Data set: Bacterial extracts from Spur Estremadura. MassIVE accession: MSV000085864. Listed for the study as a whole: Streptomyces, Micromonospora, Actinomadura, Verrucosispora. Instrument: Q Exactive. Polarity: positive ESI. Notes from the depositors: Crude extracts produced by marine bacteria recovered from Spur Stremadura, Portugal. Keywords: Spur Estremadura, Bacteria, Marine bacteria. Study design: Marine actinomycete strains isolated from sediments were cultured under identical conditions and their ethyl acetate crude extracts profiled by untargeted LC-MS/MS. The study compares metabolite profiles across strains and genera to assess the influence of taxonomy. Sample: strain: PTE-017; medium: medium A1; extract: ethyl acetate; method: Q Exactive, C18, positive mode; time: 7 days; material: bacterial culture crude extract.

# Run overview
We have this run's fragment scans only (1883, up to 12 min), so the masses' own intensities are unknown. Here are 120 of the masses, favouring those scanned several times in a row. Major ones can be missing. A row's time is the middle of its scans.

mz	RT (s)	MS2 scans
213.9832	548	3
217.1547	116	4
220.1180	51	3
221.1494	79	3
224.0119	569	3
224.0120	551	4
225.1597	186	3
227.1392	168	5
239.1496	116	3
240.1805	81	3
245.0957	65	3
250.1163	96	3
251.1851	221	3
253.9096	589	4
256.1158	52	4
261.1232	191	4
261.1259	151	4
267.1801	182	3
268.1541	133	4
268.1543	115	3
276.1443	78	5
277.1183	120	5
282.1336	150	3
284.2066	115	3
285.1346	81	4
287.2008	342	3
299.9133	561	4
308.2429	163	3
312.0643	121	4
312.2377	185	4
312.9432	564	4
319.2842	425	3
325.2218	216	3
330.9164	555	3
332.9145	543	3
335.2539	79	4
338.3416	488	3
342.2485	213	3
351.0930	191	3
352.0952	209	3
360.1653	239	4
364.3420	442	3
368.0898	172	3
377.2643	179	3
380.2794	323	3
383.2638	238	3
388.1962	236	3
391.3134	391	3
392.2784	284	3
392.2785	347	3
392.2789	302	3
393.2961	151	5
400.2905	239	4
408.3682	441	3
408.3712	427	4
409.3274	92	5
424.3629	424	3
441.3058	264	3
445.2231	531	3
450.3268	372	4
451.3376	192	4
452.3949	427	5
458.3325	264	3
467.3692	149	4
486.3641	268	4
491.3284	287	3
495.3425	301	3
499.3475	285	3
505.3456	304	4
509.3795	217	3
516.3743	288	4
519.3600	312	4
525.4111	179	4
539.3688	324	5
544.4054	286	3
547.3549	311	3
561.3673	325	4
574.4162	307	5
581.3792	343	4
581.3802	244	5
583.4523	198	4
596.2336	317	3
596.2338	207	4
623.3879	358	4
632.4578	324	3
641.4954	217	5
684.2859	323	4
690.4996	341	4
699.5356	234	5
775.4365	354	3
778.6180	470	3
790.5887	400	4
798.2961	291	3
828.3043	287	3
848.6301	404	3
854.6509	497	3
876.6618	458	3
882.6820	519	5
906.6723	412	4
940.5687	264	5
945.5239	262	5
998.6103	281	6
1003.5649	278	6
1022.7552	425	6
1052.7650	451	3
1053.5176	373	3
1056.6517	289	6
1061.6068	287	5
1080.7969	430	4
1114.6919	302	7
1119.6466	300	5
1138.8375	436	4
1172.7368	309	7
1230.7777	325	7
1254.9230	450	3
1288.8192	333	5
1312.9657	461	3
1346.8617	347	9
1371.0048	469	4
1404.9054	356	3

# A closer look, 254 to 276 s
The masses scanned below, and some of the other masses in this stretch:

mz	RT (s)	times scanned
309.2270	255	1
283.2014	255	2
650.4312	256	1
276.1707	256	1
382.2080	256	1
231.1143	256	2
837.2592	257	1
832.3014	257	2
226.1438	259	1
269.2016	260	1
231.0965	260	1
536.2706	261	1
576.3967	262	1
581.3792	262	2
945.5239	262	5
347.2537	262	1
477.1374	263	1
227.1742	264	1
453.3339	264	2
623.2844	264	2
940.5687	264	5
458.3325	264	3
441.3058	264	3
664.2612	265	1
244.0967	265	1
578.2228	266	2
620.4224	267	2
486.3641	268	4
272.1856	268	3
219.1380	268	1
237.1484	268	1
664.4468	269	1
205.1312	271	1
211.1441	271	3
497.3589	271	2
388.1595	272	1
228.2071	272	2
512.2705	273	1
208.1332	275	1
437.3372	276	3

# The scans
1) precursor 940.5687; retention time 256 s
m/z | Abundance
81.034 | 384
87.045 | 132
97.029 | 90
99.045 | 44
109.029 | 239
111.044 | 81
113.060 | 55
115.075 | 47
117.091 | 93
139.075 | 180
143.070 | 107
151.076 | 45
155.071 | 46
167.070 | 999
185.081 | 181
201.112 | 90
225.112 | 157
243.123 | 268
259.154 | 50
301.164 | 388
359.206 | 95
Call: Fragments with one fitting formula: 143.070 C7H11O3+, 117.091 C6H13O2+, 113.060 C6H9O2+, 111.044 C6H7O2+, 109.029 C6H5O2+, 97.029 C5H5O2+, 87.045 C4H7O2+, 81.034 C5H5O+.

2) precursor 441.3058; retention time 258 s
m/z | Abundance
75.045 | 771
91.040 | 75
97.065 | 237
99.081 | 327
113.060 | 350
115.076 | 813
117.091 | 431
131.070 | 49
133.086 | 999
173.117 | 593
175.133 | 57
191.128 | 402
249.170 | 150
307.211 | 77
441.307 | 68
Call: C21H45O9+; most likely C21H44O9 as [M+H]+. No structure assigned. Likely class: Organooxygen compounds.
Assigned peaks: 441.307 C21H45O9+ precursor; 307.211 C15H31O6+; 249.170 C12H25O5+; 191.128 C9H19O4+; 175.133 C9H19O3+; 173.117 C9H17O3+; 133.086 C6H13O3+; 131.070 C6H11O3+; 117.091 C6H13O2+; 115.076 C6H11O2+; 113.060 C6H9O2+; 99.081 C6H11O+; 97.065 C6H9O+; 91.040 C3H7O3+; 75.045 C3H7O2+

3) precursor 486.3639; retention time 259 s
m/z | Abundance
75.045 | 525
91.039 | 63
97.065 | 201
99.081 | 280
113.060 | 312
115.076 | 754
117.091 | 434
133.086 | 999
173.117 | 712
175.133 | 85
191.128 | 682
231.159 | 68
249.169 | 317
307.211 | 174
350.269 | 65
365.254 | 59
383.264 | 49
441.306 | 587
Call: Ion formula probably C23H52NO9+.
Assigned peaks: 441.306 C21H45O9+; 383.264 C18H39O8+; 249.169 C12H25O5+; 231.159 C12H23O4+; 191.128 C9H19O4+; 175.133 C9H19O3+; 173.117 C9H17O3+; 133.086 C6H13O3+; 117.091 C6H13O2+; 115.076 C6H11O2+; 113.060 C6H9O2+; 99.081 C6H11O+; 97.065 C6H9O+; 91.039 C3H7O3+; 75.045 C3H7O2+

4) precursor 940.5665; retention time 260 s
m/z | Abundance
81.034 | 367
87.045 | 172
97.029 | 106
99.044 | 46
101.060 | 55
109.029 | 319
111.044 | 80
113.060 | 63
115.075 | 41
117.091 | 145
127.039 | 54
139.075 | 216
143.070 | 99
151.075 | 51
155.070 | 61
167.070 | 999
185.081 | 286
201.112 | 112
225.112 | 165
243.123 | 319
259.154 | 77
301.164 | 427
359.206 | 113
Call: Fragments with one fitting formula: 155.070 C8H11O3+, 127.039 C6H7O3+, 117.091 C6H13O2+, 113.060 C6H9O2+, 111.044 C6H7O2+, 109.029 C6H5O2+, 101.060 C5H9O2+, 97.029 C5H5O2+, 87.045 C4H7O2+, 81.034 C5H5O+.

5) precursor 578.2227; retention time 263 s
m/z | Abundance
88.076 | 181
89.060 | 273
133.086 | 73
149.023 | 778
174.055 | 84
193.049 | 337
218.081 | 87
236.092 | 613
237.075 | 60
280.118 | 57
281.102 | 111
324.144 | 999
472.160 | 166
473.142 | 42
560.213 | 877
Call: Composition C28H36NO12+; not identified further. Likely class: Benzene and substituted derivatives.
Assigned peaks: 560.213 C28H34NO11+; 473.142 C24H25O10+; 472.160 C24H26NO9+; 324.144 C16H22NO6+; 281.102 C14H17O6+; 280.118 C14H18NO5+; 237.075 C12H13O5+; 236.092 C12H14NO4+; 218.081 C12H12NO3+; 193.049 C10H9O4+; 174.055 C10H8NO2+; 149.023 C8H5O3+; 133.086 C6H13O3+; 89.060 C4H9O2+; 88.076 C4H10NO+

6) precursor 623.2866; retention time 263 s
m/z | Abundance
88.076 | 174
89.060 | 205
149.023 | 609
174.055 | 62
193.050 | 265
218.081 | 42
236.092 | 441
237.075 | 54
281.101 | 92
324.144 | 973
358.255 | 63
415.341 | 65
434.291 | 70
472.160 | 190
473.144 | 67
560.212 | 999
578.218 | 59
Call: Fragments with one fitting formula: 89.060 C4H9O2+, 88.076 C4H10NO+. Possible markers: 89.060 (polyethylene glycol unit).

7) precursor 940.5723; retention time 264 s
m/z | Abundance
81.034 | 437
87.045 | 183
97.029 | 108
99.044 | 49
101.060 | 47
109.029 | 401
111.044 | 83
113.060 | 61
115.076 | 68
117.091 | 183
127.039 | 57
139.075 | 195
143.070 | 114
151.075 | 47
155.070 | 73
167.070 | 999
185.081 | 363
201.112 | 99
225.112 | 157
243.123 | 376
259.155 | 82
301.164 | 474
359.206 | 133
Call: Fragments with one fitting formula: 155.070 C8H11O3+, 143.070 C7H11O3+, 127.039 C6H7O3+, 117.091 C6H13O2+, 115.076 C6H11O2+, 113.060 C6H9O2+, 111.044 C6H7O2+, 109.029 C6H5O2+, 97.029 C5H5O2+, 87.045 C4H7O2+, 81.034 C5H5O+.

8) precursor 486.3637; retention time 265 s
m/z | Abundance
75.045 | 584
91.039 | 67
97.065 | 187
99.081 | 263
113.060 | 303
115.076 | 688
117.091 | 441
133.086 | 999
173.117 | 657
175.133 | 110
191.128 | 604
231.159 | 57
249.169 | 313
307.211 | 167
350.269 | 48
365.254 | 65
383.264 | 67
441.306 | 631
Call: Ion formula probably C23H52NO9+.
Assigned peaks: 441.306 C21H45O9+; 383.264 C18H39O8+; 249.169 C12H25O5+; 231.159 C12H23O4+; 191.128 C9H19O4+; 175.133 C9H19O3+; 173.117 C9H17O3+; 133.086 C6H13O3+; 117.091 C6H13O2+; 115.076 C6H11O2+; 113.060 C6H9O2+; 99.081 C6H11O+; 97.065 C6H9O+; 91.039 C3H7O3+; 75.045 C3H7O2+

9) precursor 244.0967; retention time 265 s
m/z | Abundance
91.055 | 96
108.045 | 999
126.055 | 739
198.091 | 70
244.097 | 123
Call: C14H14NO3+; most likely C14H13NO3 as [M+H]+. No structure assigned.
Assigned peaks: 244.097 C14H14NO3+ precursor; 198.091 C13H12NO+; 126.055 C6H8NO2+; 108.045 C6H6NO+; 91.055 C7H7+

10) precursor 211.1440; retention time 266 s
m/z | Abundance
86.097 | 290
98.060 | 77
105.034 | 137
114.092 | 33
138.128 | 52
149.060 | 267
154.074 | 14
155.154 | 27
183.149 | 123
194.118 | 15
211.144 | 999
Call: [M+H]+ of C11H18N2O2; a weak lead is Cyclo(proline-leucine), CC(C)CC1NC(=O)C2CCCN2C1=O or something close to it. Likely class: Carboxylic acids and derivatives.
Assigned peaks: 211.144 C11H19N2O2+ precursor; 194.118 C11H16NO2+; 183.149 C10H19N2O+; 155.154 C9H19N2+; 138.128 C9H16N+; 114.092 C6H12NO+; 105.034 C7H5O+; 98.060 C5H8NO+; 86.097 C5H12N+

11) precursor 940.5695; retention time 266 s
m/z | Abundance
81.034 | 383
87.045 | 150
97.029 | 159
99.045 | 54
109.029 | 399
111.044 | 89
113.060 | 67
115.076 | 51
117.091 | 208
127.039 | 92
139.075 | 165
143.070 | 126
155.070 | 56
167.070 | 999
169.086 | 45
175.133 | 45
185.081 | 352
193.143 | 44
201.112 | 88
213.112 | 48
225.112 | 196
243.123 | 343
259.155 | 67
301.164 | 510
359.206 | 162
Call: Fragments with one fitting formula: 155.070 C8H11O3+, 143.070 C7H11O3+, 127.039 C6H7O3+, 117.091 C6H13O2+, 115.076 C6H11O2+, 113.060 C6H9O2+, 111.044 C6H7O2+, 109.029 C6H5O2+, 99.045 C5H7O2+, 97.029 C5H5O2+, 87.045 C4H7O2+, 81.034 C5H5O+.

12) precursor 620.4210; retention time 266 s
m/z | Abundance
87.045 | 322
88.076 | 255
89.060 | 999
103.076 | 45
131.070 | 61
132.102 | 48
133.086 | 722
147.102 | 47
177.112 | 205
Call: Composition C28H62NO13+; not identified further. Likely class: Organooxygen compounds.
Assigned peaks: 177.112 C8H17O4+; 147.102 C7H15O3+; 133.086 C6H13O3+; 131.070 C6H11O3+; 103.076 C5H11O2+; 89.060 C4H9O2+; 87.045 C4H7O2+

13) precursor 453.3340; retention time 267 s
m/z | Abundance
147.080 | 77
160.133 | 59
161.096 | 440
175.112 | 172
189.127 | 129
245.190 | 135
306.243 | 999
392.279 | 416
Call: Ranked ion formulas (unconfirmed): C25H45N2O5+, score 0.19.

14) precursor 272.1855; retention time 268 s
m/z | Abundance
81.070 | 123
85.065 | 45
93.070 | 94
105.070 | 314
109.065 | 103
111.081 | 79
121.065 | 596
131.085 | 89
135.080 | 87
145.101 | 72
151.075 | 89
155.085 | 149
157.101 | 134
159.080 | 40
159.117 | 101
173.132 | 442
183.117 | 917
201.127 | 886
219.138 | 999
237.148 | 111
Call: C14H26NO4+; most likely C14H22O4 as [M+NH4]+. No structure assigned.
Assigned peaks: 237.148 C14H21O3+; 219.138 C14H19O2+; 201.127 C14H17O+; 183.117 C14H15+; 173.132 C13H17+; 159.117 C12H15+; 159.080 C11H11O+; 157.101 C12H13+; 155.085 C12H11+; 145.101 C11H13+; 135.080 C9H11O+; 131.085 C10H11+; 121.065 C8H9O+; 111.081 C7H11O+; 109.065 C7H9O+; 105.070 C8H9+; 93.070 C7H9+; 85.065 C5H9O+; 81.070 C6H9+

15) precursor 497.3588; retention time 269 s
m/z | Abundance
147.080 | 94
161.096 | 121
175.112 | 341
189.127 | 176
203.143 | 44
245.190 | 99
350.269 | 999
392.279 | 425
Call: C27H49N2O6+; most likely C27H48N2O6 as [M+H]+. No structure assigned.
Assigned peaks: 392.279 C23H38NO4+; 350.269 C21H36NO3+; 245.190 C17H25O+; 203.143 C14H19O+; 189.127 C13H17O+; 175.112 C12H15O+; 161.096 C11H13O+; 147.080 C10H11O+
Ranked candidates for C27H48N2O6 [M+H]+: CCCCCCCCCc1cc(CN(CCO)CCO)c(O)c(CN(CCO)CCOC(C)=O)c1 (in silico) 19%; other 81%

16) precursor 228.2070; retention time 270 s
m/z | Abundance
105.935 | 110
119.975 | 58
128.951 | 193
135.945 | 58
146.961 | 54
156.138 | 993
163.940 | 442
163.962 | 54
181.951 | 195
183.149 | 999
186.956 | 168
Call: Likely inorganic or metal-containing ion. This scan alone may not settle the call.

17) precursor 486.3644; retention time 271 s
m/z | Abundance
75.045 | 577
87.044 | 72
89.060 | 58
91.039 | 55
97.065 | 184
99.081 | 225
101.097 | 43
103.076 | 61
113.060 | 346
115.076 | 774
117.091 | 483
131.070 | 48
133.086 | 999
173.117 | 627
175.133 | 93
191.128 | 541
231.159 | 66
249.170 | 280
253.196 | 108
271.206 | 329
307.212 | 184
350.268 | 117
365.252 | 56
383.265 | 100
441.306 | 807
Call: Ion formula probably C23H52NO9+.
Assigned peaks: 441.306 C21H45O9+; 383.265 C18H39O8+; 253.196 C19H25+; 249.170 C12H25O5+; 231.159 C12H23O4+; 191.128 C9H19O4+; 175.133 C9H19O3+; 173.117 C9H17O3+; 133.086 C6H13O3+; 131.070 C6H11O3+; 117.091 C6H13O2+; 115.076 C6H11O2+; 113.060 C6H9O2+; 103.076 C5H11O2+; 101.097 C6H13O+; 99.081 C6H11O+; 97.065 C6H9O+; 91.039 C3H7O3+; 89.060 C4H9O2+; 87.044 C4H7O2+; 75.045 C3H7O2+

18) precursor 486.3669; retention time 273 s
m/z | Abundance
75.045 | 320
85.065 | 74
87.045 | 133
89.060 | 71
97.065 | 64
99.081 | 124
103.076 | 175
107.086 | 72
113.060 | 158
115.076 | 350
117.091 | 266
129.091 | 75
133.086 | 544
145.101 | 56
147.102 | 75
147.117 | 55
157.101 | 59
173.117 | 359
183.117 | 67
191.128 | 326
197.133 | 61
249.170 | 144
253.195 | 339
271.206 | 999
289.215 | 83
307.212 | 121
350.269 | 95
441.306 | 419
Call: Ion formula probably C23H52NO9+.
Assigned peaks: 441.306 C21H45O9+; 253.195 C19H25+; 249.170 C12H25O5+; 197.133 C15H17+; 191.128 C9H19O4+; 183.117 C14H15+; 173.117 C9H17O3+; 157.101 C12H13+; 147.117 C11H15+; 147.102 C7H15O3+; 145.101 C11H13+; 133.086 C6H13O3+; 129.091 C7H13O2+; 117.091 C6H13O2+; 115.076 C6H11O2+; 113.060 C6H9O2+; 107.086 C8H11+; 103.076 C5H11O2+; 99.081 C6H11O+; 97.065 C6H9O+; 89.060 C4H9O2+; 87.045 C4H7O2+; 85.065 C5H9O+; 75.045 C3H7O2+

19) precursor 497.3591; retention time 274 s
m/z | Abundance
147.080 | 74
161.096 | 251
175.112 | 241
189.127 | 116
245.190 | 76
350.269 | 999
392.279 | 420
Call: C27H49N2O6+; most likely C27H48N2O6 as [M+H]+. No structure assigned.
Assigned peaks: 392.279 C23H38NO4+; 350.269 C21H36NO3+; 245.190 C17H25O+; 189.127 C13H17O+; 175.112 C12H15O+; 161.096 C11H13O+; 147.080 C10H11O+
Ranked candidates for C27H48N2O6 [M+H]+: CCCCCCCCCc1cc(CN(CCO)CCO)c(O)c(CN(CCO)CCOC(C)=O)c1 (in silico) 19%; other 81%

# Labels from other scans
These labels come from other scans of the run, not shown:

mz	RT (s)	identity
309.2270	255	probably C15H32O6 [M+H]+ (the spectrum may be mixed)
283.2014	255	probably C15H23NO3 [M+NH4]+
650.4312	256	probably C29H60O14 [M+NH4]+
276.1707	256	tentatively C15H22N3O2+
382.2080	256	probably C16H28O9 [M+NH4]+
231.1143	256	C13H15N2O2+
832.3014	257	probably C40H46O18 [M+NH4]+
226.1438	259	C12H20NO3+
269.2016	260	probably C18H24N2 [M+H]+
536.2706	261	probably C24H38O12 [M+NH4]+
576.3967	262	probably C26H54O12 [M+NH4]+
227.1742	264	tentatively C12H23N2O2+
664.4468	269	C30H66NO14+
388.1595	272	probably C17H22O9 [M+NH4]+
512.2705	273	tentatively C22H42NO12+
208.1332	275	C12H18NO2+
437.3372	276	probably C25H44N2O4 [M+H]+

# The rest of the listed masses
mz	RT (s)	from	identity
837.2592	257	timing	probably [M+Na]+ of the molecule that gives 832.3014 (C40H46O18)
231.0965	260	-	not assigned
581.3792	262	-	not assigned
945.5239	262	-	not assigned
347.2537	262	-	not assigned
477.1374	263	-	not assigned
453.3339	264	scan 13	not assigned
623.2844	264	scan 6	not assigned
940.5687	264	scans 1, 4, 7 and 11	not assigned
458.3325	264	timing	probably [M+NH4]+ of the molecule that gives 441.3058 (C21H44O9)
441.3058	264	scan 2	probably C21H44O9 [M+H]+
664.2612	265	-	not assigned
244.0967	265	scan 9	probably C14H13NO3 [M+H]+
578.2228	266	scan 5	C28H36NO12+
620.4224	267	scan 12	C28H62NO13+
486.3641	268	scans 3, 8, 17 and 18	tentatively C23H52NO9+
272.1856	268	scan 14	probably C14H22O4 [M+NH4]+
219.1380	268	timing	probably [M+H-2H2O]+ of the molecule that gives 272.1856 (C14H22O4)
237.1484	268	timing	probably [M+H-H2O]+ of the molecule that gives 272.1856 (C14H22O4)
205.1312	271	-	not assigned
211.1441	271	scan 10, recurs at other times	tentatively Cyclo(proline-leucine) or an isomer, C11H18N2O2 [M+H]+ (perhaps background, or a peak's tail)
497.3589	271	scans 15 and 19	probably C27H48N2O6 [M+H]+
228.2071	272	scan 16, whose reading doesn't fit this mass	not assigned

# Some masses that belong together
- At 257 s, 2 masses probably come from one molecule, C40H46O18: 832.3014 [M+NH4]+ and 837.2592 [M+Na]+.
- At 264 s, 2 masses probably come from one molecule, C21H44O9: 441.3058 [M+H]+ and 458.3325 [M+NH4]+.
- At 268 s, 3 masses probably come from one molecule, C14H22O4: 272.1856 [M+NH4]+, 237.1484 [M+H-H2O]+ and 219.1380 [M+H-2H2O]+.